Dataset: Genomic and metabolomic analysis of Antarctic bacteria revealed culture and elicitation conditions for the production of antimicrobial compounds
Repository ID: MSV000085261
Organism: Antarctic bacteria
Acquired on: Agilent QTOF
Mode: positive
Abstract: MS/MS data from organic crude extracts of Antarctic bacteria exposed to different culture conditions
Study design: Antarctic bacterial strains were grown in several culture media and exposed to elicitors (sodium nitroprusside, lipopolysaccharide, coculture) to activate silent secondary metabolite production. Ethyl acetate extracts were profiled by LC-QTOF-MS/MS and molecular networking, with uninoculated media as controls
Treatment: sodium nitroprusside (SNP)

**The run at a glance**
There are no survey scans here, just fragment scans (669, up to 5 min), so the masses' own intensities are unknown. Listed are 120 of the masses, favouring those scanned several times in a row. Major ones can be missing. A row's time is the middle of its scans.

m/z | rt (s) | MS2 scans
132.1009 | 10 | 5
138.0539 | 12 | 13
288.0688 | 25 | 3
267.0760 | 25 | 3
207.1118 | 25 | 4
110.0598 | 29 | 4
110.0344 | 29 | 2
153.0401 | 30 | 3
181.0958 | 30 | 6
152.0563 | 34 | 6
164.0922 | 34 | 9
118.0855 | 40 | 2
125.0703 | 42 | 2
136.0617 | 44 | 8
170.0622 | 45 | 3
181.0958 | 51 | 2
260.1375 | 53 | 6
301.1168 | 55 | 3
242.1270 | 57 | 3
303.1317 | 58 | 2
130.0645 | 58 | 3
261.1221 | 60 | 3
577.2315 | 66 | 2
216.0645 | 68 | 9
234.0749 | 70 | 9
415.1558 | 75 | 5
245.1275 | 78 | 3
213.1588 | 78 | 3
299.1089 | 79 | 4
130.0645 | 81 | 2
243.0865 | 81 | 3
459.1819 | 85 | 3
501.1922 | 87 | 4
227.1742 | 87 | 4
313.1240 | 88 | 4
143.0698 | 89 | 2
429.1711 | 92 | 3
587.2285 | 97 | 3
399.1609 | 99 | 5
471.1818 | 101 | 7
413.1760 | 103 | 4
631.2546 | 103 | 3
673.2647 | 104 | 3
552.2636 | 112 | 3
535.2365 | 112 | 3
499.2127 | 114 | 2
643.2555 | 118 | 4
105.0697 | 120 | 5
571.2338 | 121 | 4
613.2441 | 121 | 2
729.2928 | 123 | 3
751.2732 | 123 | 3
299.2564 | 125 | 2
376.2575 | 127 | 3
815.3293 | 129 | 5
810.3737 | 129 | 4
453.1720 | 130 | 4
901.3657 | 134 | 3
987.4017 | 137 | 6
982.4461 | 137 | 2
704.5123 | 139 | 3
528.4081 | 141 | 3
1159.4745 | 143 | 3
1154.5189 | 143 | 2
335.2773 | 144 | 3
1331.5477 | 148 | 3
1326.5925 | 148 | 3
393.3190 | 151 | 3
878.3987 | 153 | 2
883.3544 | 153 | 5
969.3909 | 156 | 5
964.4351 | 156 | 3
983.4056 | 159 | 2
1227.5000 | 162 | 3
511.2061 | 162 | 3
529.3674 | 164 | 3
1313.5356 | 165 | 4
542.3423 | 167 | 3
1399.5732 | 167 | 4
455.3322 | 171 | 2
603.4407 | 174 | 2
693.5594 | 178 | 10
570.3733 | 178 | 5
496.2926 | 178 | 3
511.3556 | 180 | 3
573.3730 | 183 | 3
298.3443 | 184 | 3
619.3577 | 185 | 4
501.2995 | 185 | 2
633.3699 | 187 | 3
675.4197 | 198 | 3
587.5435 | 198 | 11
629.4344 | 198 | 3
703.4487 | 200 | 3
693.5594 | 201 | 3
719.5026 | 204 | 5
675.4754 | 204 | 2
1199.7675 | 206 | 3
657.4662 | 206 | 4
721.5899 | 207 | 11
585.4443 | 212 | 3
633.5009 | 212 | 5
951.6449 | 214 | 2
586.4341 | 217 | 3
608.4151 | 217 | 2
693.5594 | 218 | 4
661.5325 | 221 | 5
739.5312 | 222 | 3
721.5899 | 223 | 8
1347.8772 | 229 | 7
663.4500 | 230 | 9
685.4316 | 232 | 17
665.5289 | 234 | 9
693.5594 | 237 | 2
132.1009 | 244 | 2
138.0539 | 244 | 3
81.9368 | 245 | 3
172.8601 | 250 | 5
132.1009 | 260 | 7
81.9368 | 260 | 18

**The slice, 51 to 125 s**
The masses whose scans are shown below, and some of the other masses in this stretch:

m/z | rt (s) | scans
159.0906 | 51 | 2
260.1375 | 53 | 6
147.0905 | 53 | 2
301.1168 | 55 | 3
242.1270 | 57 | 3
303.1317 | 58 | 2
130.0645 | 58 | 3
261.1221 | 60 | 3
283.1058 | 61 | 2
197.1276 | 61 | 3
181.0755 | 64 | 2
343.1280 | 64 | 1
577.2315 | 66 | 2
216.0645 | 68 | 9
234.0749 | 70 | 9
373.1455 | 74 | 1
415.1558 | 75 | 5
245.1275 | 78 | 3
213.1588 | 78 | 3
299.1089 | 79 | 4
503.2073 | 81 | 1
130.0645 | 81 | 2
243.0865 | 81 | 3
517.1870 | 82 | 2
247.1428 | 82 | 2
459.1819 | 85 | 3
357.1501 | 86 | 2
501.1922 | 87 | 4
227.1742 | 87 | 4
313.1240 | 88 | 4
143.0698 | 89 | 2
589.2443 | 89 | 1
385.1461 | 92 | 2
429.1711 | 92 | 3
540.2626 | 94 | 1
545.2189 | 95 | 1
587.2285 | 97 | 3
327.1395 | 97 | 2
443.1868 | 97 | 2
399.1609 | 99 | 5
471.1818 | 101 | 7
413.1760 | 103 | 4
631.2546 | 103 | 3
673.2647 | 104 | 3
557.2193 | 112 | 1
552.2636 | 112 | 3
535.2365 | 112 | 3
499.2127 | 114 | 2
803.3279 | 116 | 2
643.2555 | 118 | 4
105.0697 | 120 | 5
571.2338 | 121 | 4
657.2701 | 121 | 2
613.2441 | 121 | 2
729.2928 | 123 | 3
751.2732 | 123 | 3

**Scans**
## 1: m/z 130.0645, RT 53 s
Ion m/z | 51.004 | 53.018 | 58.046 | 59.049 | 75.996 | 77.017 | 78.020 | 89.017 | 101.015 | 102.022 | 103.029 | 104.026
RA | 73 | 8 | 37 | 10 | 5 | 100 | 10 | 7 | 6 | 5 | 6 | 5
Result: Best ion formula, uncertain: C9H8N+. This scan alone may not settle the call. Much of the strong signal is not assigned to this ion.

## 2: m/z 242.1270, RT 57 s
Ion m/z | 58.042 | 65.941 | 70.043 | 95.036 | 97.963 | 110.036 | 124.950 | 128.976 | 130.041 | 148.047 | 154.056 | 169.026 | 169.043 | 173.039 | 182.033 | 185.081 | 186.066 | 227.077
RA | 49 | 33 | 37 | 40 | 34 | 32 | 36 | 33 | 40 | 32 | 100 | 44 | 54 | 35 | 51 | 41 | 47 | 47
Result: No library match. Formula: undetermined. Mass differences fit C4H8 to 186.066.

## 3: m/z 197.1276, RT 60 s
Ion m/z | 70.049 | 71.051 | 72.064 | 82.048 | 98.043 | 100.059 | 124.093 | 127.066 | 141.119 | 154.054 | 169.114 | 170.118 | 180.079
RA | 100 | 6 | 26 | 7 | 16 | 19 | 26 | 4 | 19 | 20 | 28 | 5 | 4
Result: Composition C10H17N2O2+; not identified further. This scan alone may not settle the call. Much of the strong signal is not assigned to this ion.

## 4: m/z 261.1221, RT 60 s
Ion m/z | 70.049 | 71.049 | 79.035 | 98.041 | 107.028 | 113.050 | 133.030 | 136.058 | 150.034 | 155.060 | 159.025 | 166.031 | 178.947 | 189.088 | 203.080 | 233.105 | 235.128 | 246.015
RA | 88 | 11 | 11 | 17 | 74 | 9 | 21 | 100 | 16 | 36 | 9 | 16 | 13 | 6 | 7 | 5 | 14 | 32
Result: Composition C14H17N2O3+; not identified further. This scan alone may not settle the call.

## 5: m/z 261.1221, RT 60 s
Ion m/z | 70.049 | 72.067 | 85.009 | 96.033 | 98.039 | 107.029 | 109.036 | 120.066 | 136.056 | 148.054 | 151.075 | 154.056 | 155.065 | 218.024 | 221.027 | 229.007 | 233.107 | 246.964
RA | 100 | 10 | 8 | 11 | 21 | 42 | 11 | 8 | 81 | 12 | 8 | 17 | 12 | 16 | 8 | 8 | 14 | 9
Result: Composition C14H17N2O3+; not identified further. This scan alone may not settle the call. Much of the strong signal is not assigned to this ion.

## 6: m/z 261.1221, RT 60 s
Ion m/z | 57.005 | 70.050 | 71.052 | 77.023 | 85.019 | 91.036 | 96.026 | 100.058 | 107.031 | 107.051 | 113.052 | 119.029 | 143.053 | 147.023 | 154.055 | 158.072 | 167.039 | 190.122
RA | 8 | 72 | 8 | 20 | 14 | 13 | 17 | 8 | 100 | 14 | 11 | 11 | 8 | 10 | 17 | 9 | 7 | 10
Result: Composition C14H17N2O3+; not identified further. This scan alone may not settle the call. Much of the strong signal is not assigned to this ion.

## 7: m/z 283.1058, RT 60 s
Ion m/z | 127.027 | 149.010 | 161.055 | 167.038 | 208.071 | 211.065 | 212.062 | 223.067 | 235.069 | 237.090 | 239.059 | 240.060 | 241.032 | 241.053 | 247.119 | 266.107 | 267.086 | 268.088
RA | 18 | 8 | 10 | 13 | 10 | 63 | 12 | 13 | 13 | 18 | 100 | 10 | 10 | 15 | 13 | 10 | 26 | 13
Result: Composition C16H15N2O3+; not identified further. This scan alone may not settle the call.

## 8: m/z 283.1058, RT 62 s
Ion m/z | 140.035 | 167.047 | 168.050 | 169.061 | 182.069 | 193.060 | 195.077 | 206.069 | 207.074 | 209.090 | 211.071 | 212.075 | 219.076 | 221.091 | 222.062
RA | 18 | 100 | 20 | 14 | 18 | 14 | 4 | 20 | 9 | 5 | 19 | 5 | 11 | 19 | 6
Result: Composition C16H15N2O3+; not identified further. This scan alone may not settle the call.

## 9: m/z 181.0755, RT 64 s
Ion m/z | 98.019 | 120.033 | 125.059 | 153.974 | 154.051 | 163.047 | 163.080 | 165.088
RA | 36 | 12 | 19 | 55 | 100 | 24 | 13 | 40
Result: Best ion formula, uncertain: C12H9N2+.

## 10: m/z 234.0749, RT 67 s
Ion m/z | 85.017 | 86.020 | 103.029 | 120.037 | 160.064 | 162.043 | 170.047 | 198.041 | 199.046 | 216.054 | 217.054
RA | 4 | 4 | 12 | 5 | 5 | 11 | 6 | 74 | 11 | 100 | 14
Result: Best ion formula, uncertain: C12H12NO4+. This scan alone may not settle the call. Much of the strong signal is not assigned to this ion.

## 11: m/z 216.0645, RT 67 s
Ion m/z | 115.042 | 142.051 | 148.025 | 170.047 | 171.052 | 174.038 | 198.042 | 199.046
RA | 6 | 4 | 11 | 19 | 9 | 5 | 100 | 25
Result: Composition C12H10NO3+; not identified further. This scan alone may not settle the call. Much of the strong signal is not assigned to this ion.

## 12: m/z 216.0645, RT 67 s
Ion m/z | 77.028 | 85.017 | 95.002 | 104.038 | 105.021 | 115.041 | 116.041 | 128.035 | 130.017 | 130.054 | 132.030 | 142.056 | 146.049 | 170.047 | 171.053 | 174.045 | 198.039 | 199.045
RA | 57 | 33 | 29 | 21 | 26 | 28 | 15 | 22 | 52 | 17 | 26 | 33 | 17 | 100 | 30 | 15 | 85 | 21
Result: Best ion formula, uncertain: C12H10NO3+. This scan alone may not settle the call. Much of the strong signal is not assigned to this ion.

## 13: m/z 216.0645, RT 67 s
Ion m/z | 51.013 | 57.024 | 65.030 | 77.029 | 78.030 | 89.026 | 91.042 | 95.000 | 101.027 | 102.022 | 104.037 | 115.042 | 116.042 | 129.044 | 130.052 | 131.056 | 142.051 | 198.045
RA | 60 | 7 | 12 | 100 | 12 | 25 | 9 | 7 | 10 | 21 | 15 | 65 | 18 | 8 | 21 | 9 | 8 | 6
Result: Best ion formula, uncertain: C12H10NO3+. This scan alone may not settle the call. Much of the strong signal is not assigned to this ion.

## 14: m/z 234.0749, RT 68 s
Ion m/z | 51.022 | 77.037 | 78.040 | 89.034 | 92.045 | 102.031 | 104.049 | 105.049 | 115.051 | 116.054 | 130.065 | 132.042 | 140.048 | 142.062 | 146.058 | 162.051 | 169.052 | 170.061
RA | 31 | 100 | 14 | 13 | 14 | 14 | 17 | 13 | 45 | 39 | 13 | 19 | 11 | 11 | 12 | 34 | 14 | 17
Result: C12H12NO4+; most likely C12H11NO4 as [M+H]+. No structure assigned.
Annotated peaks: 140.048 = C10H6N+; 130.065 = C9H8N+; 104.049 = C7H6N+; 77.037 = C6H5+; 51.022 = C4H3+

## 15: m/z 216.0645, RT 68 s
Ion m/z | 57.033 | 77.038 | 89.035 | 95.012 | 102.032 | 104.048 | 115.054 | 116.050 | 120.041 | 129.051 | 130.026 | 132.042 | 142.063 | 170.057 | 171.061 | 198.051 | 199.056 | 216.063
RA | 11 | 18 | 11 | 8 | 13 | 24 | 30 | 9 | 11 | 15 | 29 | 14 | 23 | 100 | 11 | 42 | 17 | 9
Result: Elutes with scan 14, and together they fit one molecule, C12H11NO4, as [M+H]+ there and [M+H-H2O]+ here. So this ion is probably C12H10NO3+.

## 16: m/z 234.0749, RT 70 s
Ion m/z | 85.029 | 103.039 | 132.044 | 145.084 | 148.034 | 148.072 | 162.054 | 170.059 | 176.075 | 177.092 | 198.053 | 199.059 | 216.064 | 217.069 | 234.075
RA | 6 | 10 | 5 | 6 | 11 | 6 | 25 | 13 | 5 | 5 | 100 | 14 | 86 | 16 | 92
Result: Best ion formula, uncertain: C12H12NO4+.
Annotated peaks: 234.075 = C12H12NO4+ (precursor); 216.064 = C12H10NO3+; 198.053 = C12H8NO2+; 170.059 = C11H8NO+; 162.054 = C9H8NO2+; 132.044 = C8H6NO+; 103.039 = C4H7O3+; 85.029 = C4H5O2+

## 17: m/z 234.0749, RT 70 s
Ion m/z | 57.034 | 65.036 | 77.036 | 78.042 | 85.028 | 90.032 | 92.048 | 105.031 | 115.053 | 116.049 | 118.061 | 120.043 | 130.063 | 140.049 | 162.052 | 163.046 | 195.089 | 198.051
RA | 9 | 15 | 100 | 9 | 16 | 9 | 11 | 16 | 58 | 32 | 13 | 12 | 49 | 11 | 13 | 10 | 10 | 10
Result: Best ion formula, uncertain: C12H12NO4+. This scan alone may not settle the call.

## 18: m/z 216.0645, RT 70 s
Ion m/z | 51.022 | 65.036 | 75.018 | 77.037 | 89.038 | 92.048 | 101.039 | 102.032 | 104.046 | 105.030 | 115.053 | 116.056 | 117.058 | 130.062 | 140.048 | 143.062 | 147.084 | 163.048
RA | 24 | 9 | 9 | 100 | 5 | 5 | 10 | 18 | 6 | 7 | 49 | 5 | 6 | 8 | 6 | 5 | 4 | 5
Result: Elutes with scan 14, and the two masses fit one molecule, C12H11NO4, as [M+H]+ there and [M+H-H2O]+ here. So this ion is probably C12H10NO3+.
Annotated peaks: 140.048 = C10H6N+; 115.053 = C9H7+; 101.039 = C8H5+; 92.048 = C6H6N+; 89.038 = C7H5+; 77.037 = C6H5+; 51.022 = C4H3+

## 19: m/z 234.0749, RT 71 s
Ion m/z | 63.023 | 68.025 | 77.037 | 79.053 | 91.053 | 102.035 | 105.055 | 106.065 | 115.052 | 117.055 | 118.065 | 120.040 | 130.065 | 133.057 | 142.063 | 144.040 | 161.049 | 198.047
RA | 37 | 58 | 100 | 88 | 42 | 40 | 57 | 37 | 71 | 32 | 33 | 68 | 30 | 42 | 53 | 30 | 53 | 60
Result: C12H12NO4+; most likely C12H11NO4 as [M+H]+. No structure assigned. This scan alone may not settle the call.
Annotated peaks: 130.065 = C9H8N+; 118.065 = C8H8N+; 115.052 = C9H7+; 106.065 = C7H8N+; 91.053 = C7H7+; 79.053 = C6H7+; 77.037 = C6H5+; 63.023 = C5H3+

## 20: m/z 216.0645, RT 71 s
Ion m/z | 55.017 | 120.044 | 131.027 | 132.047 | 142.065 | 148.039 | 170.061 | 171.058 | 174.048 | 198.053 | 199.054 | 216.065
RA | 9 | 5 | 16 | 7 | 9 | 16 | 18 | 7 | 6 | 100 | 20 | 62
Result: Appears at about the same time as scan 14, and the two masses fit one molecule, C12H11NO4, as [M+H]+ there and [M+H-H2O]+ here. That would make the ion C12H10NO3+.
Annotated peaks: 216.065 = C12H10NO3+ (precursor); 198.053 = C12H8NO2+; 170.061 = C11H8NO+; 148.039 = C8H6NO2+; 142.065 = C10H8N+; 120.044 = C7H6NO+; 55.017 = C3H3O+

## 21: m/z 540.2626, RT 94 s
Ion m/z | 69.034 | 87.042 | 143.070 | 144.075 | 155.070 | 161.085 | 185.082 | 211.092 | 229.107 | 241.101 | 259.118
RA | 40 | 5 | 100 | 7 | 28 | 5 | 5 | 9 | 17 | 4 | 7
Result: C23H42NO13+; most likely C23H38O13 as [M+NH4]+. No structure assigned. Likely class: Carboxylic acids and derivatives. This ion alone may not settle the call.
Annotated peaks: 259.118 = C12H19O6+; 241.101 = C19H13+; 229.107 = C11H17O5+; 185.082 = C9H13O4+; 155.070 = C8H11O3+; 143.070 = C7H11O3+; 87.042 = C4H7O2+; 69.034 = C4H5O+

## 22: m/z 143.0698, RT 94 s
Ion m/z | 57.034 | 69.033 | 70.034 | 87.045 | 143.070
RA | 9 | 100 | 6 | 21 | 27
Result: Composition C7H11O3+; not identified further.
Possible structures (probability): Glycidyl methacrylate, C=C(C)C(=O)OCC1CO1 as [M+H]+ 0.28; 3,3-dihydroxypropyl (E)-but-2-enoate, CC=CC(=O)OCCC(O)O as [M+H-H2O]+ 0.06; 1,3-dihydroxypropan-2-yl (Z)-but-2-enoate, CC=CC(=O)OC(CO)CO as [M+H-H2O]+ 0.05; 2,3-dihydroxypropyl 2-methylprop-2-enoate, C=C(C)C(=O)OCC(O)CO as [M+H-H2O]+ 0.05; 3,3-dihydroxypropyl 2-methylprop-2-enoate, C=C(C)C(=O)OCCC(O)O as [M+H-H2O]+ 0.05; something else 0.51
Annotated peaks: 143.070 = C7H11O3+ (precursor); 87.045 = C4H7O2+; 69.033 = C4H5O+; 57.034 = C3H5O+

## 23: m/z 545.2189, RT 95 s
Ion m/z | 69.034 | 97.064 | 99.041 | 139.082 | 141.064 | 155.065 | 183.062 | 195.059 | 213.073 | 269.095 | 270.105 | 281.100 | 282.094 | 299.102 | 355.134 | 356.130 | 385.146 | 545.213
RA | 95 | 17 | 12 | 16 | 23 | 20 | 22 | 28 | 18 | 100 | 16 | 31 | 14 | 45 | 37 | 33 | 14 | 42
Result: Elutes with scan 21, and together they fit one molecule, C23H38O13, as [M+NH4]+ there and [M+Na]+ here. That would make the ion C23H38NaO13+.
Annotated peaks: 545.213 = C23H38NaO13+ (precursor); 355.134 = C15H24NaO8+; 213.073 = C8H14NaO5+; 183.062 = C7H12NaO4+; 99.041 = C3H8NaO2+; 97.064 = C6H9O+; 69.034 = C4H5O+

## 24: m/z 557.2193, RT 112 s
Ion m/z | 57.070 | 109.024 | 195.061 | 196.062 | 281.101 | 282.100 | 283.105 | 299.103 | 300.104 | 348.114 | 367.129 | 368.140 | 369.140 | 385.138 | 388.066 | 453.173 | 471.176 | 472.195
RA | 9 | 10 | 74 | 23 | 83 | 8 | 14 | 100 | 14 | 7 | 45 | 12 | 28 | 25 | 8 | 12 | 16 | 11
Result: [M+Na]+ of C24H38O13, probably CC(O)CC(=O)OC(C)CC(=O)OC(C)CC(=O)OC(C)CC(=O)OC(C)CC(=O)OC(C)CC(=O)O. Likely class: Carboxylic acids and derivatives.
Possible structures for C24H38O13 [M+Na]+ (probability): CC(O)CC(=O)OC(C)CC(=O)OC(C)CC(=O)OC(C)CC(=O)OC(C)CC(=O)OC(C)CC(=O)O 0.76; something else 0.24
Annotated peaks: 369.140 = C14H25O11+; 195.061 = C8H12NaO4+; 109.024 = C4H6NaO2+; 57.070 = C4H9+

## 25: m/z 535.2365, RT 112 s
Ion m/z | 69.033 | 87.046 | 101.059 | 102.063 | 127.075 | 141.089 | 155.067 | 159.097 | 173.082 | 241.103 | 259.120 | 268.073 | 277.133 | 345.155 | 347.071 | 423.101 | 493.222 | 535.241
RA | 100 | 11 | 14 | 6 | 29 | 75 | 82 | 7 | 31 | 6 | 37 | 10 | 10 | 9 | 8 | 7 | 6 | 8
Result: Appears at about the same time as scan 24, and the two masses fit one molecule, C24H38O13, as [M+Na]+ there and [M+H]+ here. That would make the ion C24H39O13+.
Annotated peaks: 535.241 = C24H39O13+ (precursor); 493.222 = C22H37O12+; 345.155 = C16H25O8+; 173.082 = C8H13O4+; 141.089 = C8H13O2+; 127.075 = C7H11O2+; 101.059 = C5H9O2+; 69.033 = C4H5O+

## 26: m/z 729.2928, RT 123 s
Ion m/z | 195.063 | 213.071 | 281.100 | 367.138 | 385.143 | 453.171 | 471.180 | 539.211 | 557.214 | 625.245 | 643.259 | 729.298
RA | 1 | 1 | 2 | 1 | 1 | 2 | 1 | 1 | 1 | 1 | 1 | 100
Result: C32H50NaO17+; most likely C32H50O17 as [M+Na]+. No structure assigned. Likely class: Carboxylic acids and derivatives.
Possible structures for C32H50O17 [M+Na]+ (probability): CC(O)CC(=O)OC(C)CC(=O)OC(C)CC(=O)OC(C)CC(=O)OC(C)CC(=O)OC(C)CC(=O)OC(C)CC(=O)OC(C)CC(=O)O (in silico) 0.23; something else 0.77
Annotated peaks: 729.298 = C32H50NaO17+ (precursor); 557.214 = C24H38NaO13+

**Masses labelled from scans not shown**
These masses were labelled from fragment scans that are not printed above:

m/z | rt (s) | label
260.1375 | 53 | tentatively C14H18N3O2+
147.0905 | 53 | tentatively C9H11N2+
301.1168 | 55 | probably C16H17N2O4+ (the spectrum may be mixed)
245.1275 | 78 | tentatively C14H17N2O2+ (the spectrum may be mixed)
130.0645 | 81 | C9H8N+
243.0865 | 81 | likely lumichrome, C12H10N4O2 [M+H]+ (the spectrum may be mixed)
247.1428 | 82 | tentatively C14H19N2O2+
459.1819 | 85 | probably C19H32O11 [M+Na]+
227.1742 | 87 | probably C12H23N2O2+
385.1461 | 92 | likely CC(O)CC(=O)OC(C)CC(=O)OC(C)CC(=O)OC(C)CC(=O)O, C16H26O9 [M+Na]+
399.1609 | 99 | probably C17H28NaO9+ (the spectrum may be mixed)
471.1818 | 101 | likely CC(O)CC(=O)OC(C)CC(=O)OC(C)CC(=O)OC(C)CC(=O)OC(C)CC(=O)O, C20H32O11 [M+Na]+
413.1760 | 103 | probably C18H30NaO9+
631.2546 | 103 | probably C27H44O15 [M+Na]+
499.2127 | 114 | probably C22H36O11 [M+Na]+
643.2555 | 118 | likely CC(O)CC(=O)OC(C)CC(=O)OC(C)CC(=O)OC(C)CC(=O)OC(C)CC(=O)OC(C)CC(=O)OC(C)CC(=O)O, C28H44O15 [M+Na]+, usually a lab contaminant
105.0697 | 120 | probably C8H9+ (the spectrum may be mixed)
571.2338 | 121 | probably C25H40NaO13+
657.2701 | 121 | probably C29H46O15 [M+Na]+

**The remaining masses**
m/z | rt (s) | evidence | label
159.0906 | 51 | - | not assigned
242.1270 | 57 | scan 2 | not assigned
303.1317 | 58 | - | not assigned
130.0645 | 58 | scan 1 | tentatively C9H8N+ (the spectrum may be mixed)
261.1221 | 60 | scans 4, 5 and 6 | probably C14H17N2O3+
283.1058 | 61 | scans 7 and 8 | probably C16H15N2O3+
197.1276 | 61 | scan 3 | probably C10H17N2O2+ (the spectrum may be mixed)
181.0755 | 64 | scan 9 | tentatively C12H9N2+
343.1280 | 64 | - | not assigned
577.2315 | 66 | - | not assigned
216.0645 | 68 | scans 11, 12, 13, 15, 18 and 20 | probably C12H9NO3 [M+H]+
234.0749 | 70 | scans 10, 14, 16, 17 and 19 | probably C12H11NO4 [M+H]+
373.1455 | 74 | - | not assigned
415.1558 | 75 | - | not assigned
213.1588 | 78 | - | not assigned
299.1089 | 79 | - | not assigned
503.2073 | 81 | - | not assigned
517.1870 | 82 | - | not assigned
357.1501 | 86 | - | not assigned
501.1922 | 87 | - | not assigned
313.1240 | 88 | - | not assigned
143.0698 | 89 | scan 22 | C7H11O3+
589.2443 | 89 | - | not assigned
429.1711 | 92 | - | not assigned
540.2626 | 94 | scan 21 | probably C23H38O13 [M+NH4]+
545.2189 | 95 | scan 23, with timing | probably [M+Na]+ of the molecule that gives 540.2626 (C23H38O13)
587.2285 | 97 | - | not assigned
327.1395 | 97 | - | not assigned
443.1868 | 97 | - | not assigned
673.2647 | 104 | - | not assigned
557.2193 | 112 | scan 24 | likely CC(O)CC(=O)OC(C)CC(=O)OC(C)CC(=O)OC(C)CC(=O)OC(C)CC(=O)OC(C)CC(=O)O, C24H38O13 [M+Na]+, usually a lab contaminant
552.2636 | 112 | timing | probably [M+NH4]+ of the molecule that gives 557.2193 (C24H38O13), usually a lab contaminant
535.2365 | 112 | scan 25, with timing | probably [M+H]+ of the molecule that gives 557.2193 (C24H38O13), usually a lab contaminant
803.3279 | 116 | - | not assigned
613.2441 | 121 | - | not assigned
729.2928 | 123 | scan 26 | probably C32H50O17 [M+Na]+
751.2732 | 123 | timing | probably [M+2Na-H]+ of the molecule that gives 729.2928 (C32H50O17)

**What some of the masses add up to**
- At 94 s, 2 masses probably come from one molecule, C23H38O13: 540.2626 [M+NH4]+ and 545.2189 [M+Na]+.
- At 112 s, 3 masses probably come from one molecule, likely CC(O)CC(=O)OC(C)CC(=O)OC(C)CC(=O)OC(C)CC(=O)OC(C)CC(=O)OC(C)CC(=O)O (C24H38O13), usually a lab contaminant: 557.2193 [M+Na]+, 535.2365 [M+H]+ and 552.2636 [M+NH4]+.
- At 123 s, 2 masses probably come from one molecule, C32H50O17: 729.2928 [M+Na]+ and 751.2732 [M+2Na-H]+.